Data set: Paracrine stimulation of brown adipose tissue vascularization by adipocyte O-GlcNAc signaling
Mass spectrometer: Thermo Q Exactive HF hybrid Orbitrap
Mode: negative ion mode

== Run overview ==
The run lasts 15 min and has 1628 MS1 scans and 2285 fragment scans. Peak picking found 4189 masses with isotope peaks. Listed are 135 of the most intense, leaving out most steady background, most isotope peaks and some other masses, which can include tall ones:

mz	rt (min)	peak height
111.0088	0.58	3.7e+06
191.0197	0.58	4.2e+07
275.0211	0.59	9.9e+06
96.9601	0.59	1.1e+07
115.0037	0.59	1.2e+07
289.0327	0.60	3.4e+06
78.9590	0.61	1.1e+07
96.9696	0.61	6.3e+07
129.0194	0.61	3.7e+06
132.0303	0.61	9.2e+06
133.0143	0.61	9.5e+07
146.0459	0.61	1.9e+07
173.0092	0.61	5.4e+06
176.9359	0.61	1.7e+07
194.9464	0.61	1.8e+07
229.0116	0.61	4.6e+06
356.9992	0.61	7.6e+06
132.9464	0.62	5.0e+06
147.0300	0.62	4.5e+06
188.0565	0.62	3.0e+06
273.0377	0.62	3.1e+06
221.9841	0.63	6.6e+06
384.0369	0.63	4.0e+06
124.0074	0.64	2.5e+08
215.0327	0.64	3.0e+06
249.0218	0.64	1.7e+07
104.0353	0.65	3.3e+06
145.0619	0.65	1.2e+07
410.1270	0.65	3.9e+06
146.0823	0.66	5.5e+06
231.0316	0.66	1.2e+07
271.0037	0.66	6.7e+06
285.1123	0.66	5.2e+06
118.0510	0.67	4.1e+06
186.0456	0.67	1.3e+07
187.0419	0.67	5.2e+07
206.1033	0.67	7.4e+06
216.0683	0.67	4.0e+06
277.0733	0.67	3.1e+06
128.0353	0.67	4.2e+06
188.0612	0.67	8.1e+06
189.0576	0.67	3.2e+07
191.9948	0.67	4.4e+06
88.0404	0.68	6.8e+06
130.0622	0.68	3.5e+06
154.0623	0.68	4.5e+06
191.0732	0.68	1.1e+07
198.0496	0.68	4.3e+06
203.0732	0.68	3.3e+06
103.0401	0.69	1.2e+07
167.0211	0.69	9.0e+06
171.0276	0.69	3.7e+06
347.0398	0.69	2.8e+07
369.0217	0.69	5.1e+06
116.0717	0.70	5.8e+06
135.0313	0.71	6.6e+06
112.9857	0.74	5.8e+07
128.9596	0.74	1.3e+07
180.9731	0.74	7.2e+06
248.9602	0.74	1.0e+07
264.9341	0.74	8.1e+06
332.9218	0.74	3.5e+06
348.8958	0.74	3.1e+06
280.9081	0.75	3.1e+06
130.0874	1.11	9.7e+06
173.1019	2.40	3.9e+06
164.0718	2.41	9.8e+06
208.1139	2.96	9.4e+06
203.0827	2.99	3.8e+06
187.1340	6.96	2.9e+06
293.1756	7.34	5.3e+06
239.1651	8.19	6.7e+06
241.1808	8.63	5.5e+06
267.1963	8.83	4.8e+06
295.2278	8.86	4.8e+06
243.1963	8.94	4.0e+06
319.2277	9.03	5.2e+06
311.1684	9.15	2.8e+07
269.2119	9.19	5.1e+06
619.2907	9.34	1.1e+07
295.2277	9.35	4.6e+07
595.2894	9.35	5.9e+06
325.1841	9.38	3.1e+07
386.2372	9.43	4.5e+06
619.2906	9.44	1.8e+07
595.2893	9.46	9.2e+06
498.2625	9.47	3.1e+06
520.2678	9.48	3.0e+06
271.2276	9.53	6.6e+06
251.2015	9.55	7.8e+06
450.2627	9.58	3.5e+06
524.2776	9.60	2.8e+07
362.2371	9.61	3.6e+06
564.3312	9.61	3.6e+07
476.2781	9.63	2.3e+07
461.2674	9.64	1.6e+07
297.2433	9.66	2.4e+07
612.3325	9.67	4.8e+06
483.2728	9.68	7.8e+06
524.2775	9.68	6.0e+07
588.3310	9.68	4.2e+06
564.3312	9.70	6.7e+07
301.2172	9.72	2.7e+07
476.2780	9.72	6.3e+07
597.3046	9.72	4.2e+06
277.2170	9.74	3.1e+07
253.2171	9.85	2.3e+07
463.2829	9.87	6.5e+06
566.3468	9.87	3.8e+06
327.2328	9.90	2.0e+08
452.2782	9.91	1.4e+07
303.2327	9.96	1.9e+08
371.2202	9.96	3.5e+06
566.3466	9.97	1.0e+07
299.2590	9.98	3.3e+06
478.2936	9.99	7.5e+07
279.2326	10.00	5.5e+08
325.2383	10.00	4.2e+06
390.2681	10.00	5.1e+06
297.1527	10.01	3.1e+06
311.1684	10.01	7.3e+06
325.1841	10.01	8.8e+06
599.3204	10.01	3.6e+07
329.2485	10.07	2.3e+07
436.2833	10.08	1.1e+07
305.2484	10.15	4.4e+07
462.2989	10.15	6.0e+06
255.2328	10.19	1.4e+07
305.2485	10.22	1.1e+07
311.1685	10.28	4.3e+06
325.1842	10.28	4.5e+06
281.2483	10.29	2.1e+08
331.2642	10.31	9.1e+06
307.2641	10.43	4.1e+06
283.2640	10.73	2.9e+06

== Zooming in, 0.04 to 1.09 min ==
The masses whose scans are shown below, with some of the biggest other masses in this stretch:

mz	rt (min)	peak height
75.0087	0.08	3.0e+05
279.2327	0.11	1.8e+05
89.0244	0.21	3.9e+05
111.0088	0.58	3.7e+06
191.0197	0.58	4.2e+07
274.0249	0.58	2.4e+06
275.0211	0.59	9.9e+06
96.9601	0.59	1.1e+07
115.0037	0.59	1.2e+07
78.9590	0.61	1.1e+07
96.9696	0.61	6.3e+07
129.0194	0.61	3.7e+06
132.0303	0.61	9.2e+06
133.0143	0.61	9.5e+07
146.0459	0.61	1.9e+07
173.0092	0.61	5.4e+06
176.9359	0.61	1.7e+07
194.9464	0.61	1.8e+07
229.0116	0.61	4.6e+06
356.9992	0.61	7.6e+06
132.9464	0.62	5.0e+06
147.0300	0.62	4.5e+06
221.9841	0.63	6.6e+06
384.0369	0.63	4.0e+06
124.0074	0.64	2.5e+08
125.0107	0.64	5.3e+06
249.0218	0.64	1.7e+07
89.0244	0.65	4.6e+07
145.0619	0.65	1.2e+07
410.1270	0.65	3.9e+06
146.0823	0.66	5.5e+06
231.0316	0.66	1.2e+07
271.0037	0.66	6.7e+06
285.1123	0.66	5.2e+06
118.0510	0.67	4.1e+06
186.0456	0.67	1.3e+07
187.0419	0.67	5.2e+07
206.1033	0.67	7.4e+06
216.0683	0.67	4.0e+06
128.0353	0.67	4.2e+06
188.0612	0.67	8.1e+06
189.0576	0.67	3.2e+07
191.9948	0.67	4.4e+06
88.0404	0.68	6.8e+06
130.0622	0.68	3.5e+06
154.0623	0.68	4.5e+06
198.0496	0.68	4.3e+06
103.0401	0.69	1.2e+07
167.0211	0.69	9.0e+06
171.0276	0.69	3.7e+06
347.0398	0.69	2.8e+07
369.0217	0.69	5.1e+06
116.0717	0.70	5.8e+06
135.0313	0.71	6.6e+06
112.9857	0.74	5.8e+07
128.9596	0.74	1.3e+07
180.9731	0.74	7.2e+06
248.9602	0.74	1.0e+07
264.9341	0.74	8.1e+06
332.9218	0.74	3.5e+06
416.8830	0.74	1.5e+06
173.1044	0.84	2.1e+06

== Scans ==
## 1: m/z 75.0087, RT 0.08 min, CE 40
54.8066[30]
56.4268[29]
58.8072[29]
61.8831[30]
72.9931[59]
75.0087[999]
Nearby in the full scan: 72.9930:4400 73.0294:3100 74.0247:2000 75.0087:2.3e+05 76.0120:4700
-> Composition C2H3O3-; not identified further. This scan alone may not settle the call.

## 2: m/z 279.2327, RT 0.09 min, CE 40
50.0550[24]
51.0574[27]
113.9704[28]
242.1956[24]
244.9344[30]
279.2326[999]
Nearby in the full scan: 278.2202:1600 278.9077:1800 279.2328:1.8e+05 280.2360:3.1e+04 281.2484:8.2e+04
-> Best ion formula, uncertain: C18H31O2-.

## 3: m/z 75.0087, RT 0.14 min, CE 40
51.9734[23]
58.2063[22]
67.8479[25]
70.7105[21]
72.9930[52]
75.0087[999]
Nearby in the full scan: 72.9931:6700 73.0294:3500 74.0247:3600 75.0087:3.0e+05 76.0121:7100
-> Composition C2H3O3-; not identified further. This scan alone may not settle the call.

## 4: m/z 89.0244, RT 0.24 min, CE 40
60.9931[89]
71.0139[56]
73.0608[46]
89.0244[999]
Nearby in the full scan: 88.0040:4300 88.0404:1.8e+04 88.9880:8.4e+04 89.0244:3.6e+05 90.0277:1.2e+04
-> C3H5O3-; most likely C3H6O3 as [M-H]-. No structure assigned.
Fragment ions:
  89.0244 C3H5O3- precursor
  71.0139 C3H3O2- (loss of H2O)
  60.9931 CHO3- (loss of C2H4)

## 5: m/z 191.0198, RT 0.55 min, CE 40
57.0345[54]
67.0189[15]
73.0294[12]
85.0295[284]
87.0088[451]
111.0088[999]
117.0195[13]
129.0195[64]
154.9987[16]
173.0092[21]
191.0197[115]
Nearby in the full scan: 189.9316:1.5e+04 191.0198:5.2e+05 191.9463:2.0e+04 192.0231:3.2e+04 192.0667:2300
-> C6H8O7, seen as [M-H]-. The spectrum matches Citric acid, O=C(O)CC(O)(CC(=O)O)C(=O)O (MSI level 2).
Fragment ions:
  191.0197 C6H7O7- precursor
  173.0092 C6H5O6- (loss of H2O)
  129.0195 C5H5O4- (loss of CH2O3)
  111.0088 C5H3O3- (loss of CH4O4)
  87.0088 C3H3O3-
  85.0295 C4H5O2-
  57.0345 C3H5O-

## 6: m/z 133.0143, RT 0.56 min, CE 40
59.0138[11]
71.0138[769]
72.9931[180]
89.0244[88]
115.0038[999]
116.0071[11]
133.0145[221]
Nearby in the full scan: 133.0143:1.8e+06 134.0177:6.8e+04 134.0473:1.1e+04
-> Composition C4H5O5-; not identified further.
Fragment ions:
  133.0145 C4H5O5- precursor
  115.0038 C4H3O4- (loss of H2O)
  89.0244 C3H5O3- (loss of CO2)
  72.9931 C2HO3- (loss of C2H4O2)
  71.0138 C3H3O2- (loss of CH2O3)

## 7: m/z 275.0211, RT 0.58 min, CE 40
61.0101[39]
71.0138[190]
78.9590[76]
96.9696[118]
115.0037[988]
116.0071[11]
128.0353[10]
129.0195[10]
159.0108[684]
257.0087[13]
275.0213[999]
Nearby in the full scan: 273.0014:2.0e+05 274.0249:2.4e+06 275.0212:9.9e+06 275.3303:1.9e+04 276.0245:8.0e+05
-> Unknown.

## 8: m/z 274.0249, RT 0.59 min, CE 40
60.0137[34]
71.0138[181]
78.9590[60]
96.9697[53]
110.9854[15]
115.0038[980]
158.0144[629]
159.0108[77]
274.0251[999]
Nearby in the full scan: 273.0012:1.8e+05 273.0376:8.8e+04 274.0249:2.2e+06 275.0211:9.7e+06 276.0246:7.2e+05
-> Candidate ion formulas, none certain: C6H14NO7P2-, score 0.71; C7H14ClNO6P-, score 0.26. If C6H14NO7P2-: assigned ions: 158.0144 C2H10NO3P2-, 115.0038 C4H3O4-, 96.9697 H2O4P-, 78.9590 O3P-, 71.0138 C3H3O2-.

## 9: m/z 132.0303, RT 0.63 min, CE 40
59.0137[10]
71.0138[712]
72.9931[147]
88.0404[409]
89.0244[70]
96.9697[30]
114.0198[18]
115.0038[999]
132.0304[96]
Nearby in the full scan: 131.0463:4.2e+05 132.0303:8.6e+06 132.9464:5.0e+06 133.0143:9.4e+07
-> Likely Aspartic acid, NC(CC(=O)O)C(=O)O (C4H7NO4, [M-H]-). Class: Carboxylic acids and derivatives. This scan alone may not settle the call.
Candidates for C4H7NO4 [M-H]-, with the chance of each:
  Aspartic acid, NC(CC(=O)O)C(=O)O: 0.86
  other: 0.14
Fragment ions:
  132.0304 C4H6NO4- precursor
  115.0038 C4H3O4- (loss of NH3)
  89.0244 C3H5O3- (loss of HNCO)
  88.0404 C3H6NO2- (loss of CO2)
  72.9931 C2HO3- (loss of C2H5NO)
  71.0138 C3H3O2- (loss of CH3NO2)

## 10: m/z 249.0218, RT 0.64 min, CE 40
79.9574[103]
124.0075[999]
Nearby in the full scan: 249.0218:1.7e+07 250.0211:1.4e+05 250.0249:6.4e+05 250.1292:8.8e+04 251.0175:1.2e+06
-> Best ion formula, uncertain: C4H13N2O6S2-.
Fragment ions:
  124.0075 C2H6NO3S-

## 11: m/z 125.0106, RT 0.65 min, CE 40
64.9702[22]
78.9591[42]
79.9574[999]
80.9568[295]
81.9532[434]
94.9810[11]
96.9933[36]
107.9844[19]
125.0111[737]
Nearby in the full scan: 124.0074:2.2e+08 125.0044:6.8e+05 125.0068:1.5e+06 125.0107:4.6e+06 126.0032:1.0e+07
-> Taurine, NCCS(=O)(=O)O; C2H7NO3S, [M-H]-. No standard was run. The selected precursor is its M+1 isotope peak.

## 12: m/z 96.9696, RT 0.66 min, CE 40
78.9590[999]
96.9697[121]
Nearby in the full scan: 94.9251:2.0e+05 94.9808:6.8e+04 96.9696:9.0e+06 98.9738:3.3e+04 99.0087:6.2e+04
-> Composition H2O4P-; not identified further. Possibly formed in the source.
Fragment ions:
  96.9697 H2O4P- precursor
  78.9590 O3P- (loss of H2O)

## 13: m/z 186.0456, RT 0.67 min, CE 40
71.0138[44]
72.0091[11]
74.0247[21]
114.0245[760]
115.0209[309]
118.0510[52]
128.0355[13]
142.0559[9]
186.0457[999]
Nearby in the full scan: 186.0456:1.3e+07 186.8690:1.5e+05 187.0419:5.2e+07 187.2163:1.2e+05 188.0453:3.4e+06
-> No annotation.

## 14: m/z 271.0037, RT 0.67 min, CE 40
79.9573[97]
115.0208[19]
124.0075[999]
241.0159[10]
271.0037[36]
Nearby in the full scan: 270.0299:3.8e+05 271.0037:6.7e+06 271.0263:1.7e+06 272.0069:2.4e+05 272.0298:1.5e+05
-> Best ion formula, uncertain: C4H12N2NaO6S2-. Another ion of the same compound would help confirm this.
Fragment ions:
  271.0037 C4H12N2NaO6S2- precursor
  124.0075 C2H6NO3S-

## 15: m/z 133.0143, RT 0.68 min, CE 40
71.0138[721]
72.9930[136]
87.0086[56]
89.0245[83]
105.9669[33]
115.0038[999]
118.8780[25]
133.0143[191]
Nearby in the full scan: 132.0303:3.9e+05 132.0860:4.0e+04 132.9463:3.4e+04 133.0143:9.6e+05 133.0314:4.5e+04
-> Putatively Malic acid (C4H6O5, [M-H]-): O=C(O)CC(O)C(=O)O.
Fragment ions:
  133.0143 C4H5O5- precursor
  115.0038 C4H3O4- (loss of H2O)
  89.0245 C3H5O3- (loss of CO2)
  87.0086 C3H3O3- (loss of CH2O2)
  72.9930 C2HO3- (loss of C2H4O2)
  71.0138 C3H3O2- (loss of CH2O3)

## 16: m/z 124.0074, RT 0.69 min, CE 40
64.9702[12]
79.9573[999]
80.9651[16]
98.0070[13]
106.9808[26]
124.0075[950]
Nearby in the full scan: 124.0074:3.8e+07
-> Taurine, NCCS(=O)(=O)O; C2H7NO3S, [M-H]-. No standard was run. Class: Organic sulfonic acids and derivatives.
Candidates for C2H7NO3S [M-H]-, with the chance of each:
  Taurine, NCCS(=O)(=O)O: 0.97
  other: 0.03

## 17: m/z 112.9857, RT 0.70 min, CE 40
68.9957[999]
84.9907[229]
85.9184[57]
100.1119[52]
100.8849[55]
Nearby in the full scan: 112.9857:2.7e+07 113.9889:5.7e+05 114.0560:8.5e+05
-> C2F3O2-; most likely C2HF3O2 as [M-H]-. No structure assigned.
Candidates for C2HF3O2 [M-H]-, with the chance of each:
  Trifluoroacetic acid, O=C(O)C(F)(F)F: 0.41
  2,2-difluoro-2-hydroxyacetyl fluoride, O=C(F)C(O)(F)F: 0.24
  other: 0.35
Fragment ions:
  84.9907 CF3O- (loss of CO)
  68.9957 CF3- (loss of CO2)

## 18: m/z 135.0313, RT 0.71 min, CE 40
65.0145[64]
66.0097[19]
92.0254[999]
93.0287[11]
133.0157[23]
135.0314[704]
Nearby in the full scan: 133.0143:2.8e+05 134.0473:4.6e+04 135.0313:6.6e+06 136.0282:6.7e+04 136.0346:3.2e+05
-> Composition C5H3N4O-; not identified further.
Fragment ions:
  135.0314 C5H3N4O- precursor
  92.0254 C4H2N3- (loss of HNCO)
  65.0145 C3HN2- (loss of C2H2N2O)

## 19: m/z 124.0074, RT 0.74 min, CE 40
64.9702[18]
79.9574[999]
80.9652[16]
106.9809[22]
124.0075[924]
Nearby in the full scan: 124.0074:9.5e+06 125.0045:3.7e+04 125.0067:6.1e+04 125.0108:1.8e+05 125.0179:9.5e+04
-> Taurine, NCCS(=O)(=O)O; C2H7NO3S, [M-H]-. No standard was run.
Candidates for C2H7NO3S [M-H]-, with the chance of each:
  Taurine, NCCS(=O)(=O)O: 0.97
  other: 0.03

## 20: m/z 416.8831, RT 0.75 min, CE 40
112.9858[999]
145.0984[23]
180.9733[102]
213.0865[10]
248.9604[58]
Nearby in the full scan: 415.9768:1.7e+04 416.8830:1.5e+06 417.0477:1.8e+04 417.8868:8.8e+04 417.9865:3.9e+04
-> Reads as salt cluster ion (C6H6O12Na3K2-).

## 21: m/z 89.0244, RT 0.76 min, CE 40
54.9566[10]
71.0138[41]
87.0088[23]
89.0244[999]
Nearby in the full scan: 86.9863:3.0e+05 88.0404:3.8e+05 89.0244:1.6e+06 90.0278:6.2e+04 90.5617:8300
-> C3H5O3-; most likely C3H6O3 as [M-H]-. No structure assigned.
Candidates for C3H6O3 [M-H]-, with the chance of each:
  Dihydroxyacetone, O=C(CO)CO: 0.34
  1,1-dihydroxypropan-2-one, CC(=O)C(O)O: 0.09
  Lactic acid, CC(O)C(=O)O: 0.09
  Methoxyacetic acid, COCC(=O)O: 0.04
  other: 0.44
Fragment ions:
  89.0244 C3H5O3- precursor
  71.0138 C3H3O2- (loss of H2O)

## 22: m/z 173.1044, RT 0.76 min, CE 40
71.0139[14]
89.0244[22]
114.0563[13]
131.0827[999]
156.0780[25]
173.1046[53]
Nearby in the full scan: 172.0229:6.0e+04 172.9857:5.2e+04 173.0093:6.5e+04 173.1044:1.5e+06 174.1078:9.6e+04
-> Arginine, NC(N)=NCCCC(N)C(=O)O; C6H14N4O2, [M-H]-. No standard was run.
Candidates for C6H14N4O2 [M-H]-, with the chance of each:
  Arginine, NC(N)=NCCCC(N)C(=O)O: 0.92
  other: 0.08
Fragment ions:
  173.1046 C6H13N4O2- precursor
  131.0827 C5H11N2O2- (loss of CH2N2)

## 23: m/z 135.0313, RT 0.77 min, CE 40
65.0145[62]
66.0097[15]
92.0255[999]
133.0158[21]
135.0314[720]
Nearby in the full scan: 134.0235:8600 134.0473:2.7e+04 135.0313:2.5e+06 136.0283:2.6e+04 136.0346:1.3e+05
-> Composition C5H3N4O-; not identified further.
Fragment ions:
  135.0314 C5H3N4O- precursor
  92.0255 C4H2N3- (loss of HNCO)
  65.0145 C3HN2- (loss of C2H2N2O)

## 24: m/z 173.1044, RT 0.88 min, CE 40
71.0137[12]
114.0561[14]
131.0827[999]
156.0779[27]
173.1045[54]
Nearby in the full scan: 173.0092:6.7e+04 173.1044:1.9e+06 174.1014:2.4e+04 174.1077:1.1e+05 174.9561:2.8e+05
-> Arginine, NC(N)=NCCCC(N)C(=O)O; C6H14N4O2, [M-H]-. No standard was run.
Candidates for C6H14N4O2 [M-H]-, with the chance of each:
  Arginine, NC(N)=NCCCC(N)C(=O)O: 0.92
  other: 0.08
Fragment ions:
  173.1045 C6H13N4O2- precursor
  131.0827 C5H11N2O2- (loss of CH2N2)

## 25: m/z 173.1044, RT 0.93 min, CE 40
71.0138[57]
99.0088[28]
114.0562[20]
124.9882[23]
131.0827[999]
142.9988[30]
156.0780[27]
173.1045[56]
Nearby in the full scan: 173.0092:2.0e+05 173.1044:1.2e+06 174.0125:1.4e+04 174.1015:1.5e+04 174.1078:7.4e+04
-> C6H13N4O2-; most likely C6H14N4O2 as [M-H]-. No structure assigned. Class: Carboxylic acids and derivatives.
Candidates for C6H14N4O2 [M-H]-, with the chance of each:
  Arginine, NC(N)=NCCCC(N)C(=O)O: 0.46
  2-amino-4-[carbamimidoyl(methyl)amino]butanoic acid, CN(CCC(N)C(=O)O)C(=N)N: 0.05
  other: 0.49
Fragment ions:
  173.1045 C6H13N4O2- precursor
  131.0827 C5H11N2O2- (loss of CH2N2)
  71.0138 C3H3O2-

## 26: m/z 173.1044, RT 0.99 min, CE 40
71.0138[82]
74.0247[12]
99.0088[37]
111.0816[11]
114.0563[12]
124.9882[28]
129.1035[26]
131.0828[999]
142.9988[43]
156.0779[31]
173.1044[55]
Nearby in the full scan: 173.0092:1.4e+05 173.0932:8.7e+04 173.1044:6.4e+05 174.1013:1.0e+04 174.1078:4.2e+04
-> C6H13N4O2-; most likely C6H14N4O2 as [M-H]-. No structure assigned. Class: Carboxylic acids and derivatives.
Candidates for C6H14N4O2 [M-H]-, with the chance of each:
  Arginine, NC(N)=NCCCC(N)C(=O)O: 0.46
  2-amino-4-[carbamimidoyl(methyl)amino]butanoic acid, CN(CCC(N)C(=O)O)C(=N)N: 0.05
  other: 0.49
Fragment ions:
  173.1044 C6H13N4O2- precursor
  131.0828 C5H11N2O2- (loss of CH2N2)
  71.0138 C3H3O2-

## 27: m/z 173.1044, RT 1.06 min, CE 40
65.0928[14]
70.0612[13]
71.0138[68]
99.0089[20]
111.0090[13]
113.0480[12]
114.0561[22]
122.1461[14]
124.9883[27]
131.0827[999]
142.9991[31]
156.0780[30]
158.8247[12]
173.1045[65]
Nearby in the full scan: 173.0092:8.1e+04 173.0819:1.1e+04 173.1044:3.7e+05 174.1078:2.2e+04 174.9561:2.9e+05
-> Arginine, NC(N)=NCCCC(N)C(=O)O; C6H14N4O2, [M-H]-. No standard was run.
Candidates for C6H14N4O2 [M-H]-, with the chance of each:
  Arginine, NC(N)=NCCCC(N)C(=O)O: 0.91
  other: 0.09
Fragment ions:
  173.1045 C6H13N4O2- precursor
  131.0827 C5H11N2O2- (loss of CH2N2)
  71.0138 C3H3O2-

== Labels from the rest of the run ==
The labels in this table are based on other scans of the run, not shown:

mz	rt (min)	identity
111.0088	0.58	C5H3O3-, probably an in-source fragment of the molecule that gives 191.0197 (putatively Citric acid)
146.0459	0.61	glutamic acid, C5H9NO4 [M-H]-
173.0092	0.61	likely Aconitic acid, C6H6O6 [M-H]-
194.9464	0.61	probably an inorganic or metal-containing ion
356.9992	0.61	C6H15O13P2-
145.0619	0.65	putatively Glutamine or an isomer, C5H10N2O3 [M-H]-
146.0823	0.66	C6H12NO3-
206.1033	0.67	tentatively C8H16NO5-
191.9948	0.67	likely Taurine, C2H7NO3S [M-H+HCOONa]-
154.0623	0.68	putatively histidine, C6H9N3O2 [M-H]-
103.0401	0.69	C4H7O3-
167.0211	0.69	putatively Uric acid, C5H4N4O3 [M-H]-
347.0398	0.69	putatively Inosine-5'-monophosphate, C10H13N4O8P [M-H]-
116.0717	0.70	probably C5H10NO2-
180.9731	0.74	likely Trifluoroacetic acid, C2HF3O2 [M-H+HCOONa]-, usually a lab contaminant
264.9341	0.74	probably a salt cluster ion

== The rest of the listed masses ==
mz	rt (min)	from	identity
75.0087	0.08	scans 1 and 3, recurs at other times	probably C2H3O3- (perhaps background, or a peak's tail)
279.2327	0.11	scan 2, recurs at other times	tentatively C18H31O2- (perhaps background, or a peak's tail)
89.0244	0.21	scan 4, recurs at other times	probably C3H6O3 [M-H]- (perhaps background, or a peak's tail)
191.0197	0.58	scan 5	putatively Citric acid, C6H8O7 [M-H]-
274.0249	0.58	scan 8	no label
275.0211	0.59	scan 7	no label
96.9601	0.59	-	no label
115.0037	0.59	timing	probably [M-H-H2O]- of the molecule that gives 133.0143 (putatively Malic acid)
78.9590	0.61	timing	probably an in-source fragment of the molecule that gives 96.9696 (H2O4P-)
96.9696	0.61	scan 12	probably H2O4P-
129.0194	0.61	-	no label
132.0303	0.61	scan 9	likely Aspartic acid, C4H7NO4 [M-H]-
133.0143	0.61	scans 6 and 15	putatively Malic acid, C4H6O5 [M-H]-
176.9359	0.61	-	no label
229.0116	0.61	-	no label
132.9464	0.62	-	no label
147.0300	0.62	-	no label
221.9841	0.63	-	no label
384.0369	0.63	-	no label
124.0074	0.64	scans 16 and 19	Taurine, C2H7NO3S [M-H]-
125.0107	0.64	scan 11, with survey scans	probably an isotope peak of 124.0074
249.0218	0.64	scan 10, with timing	probably [2M-H]- of the molecule that gives 124.0074 (Taurine)
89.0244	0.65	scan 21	probably C3H6O3 [M-H]-
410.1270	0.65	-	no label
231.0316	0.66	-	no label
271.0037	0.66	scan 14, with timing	probably [2M+Na-2H]- of the molecule that gives 124.0074 (Taurine)
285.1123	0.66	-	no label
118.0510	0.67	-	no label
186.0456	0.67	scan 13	no label
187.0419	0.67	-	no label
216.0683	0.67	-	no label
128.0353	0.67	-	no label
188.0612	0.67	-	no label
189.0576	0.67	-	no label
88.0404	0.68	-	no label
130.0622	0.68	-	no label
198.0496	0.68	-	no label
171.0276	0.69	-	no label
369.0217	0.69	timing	probably [M+Na-2H]- of the molecule that gives 347.0398 (putatively Inosine-5'-monophosphate)
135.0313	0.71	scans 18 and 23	C5H3N4O-
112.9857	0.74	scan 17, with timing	probably [M-H]- of the molecule that gives 180.9731 (likely Trifluoroacetic acid), usually a lab contaminant
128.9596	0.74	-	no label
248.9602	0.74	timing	probably [2M+Na-2H]- of the molecule that gives 180.9731 (likely Trifluoroacetic acid), usually a lab contaminant
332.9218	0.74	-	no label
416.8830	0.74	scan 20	probably a salt cluster ion
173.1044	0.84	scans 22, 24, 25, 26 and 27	Arginine, C6H14N4O2 [M-H]-

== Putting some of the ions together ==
- At 0.58 min, 2 masses probably come from one molecule, putatively Citric acid (C6H8O7): 191.0197 [M-H]- and 111.0088 fragment.
- At 0.61 min, 2 masses probably come from one molecule, putatively Malic acid (C4H6O5): 133.0143 [M-H]- and 115.0037 [M-H-H2O]-.
- At 0.64 min, 3 masses probably come from one molecule, Taurine (C2H7NO3S): 124.0074 [M-H]-, 249.0218 [2M-H]- and 271.0037 [2M+Na-2H]-.
- At 0.69 min, 2 masses probably come from one molecule, putatively Inosine-5'-monophosphate (C10H13N4O8P): 347.0398 [M-H]- and 369.0217 [M+Na-2H]-.
- At 0.74 min, 3 masses probably come from one molecule, likely Trifluoroacetic acid (C2HF3O2), usually a lab contaminant: 180.9731 [M-H+HCOONa]-, 112.9857 [M-H]- and 248.9602 [2M+Na-2H]-.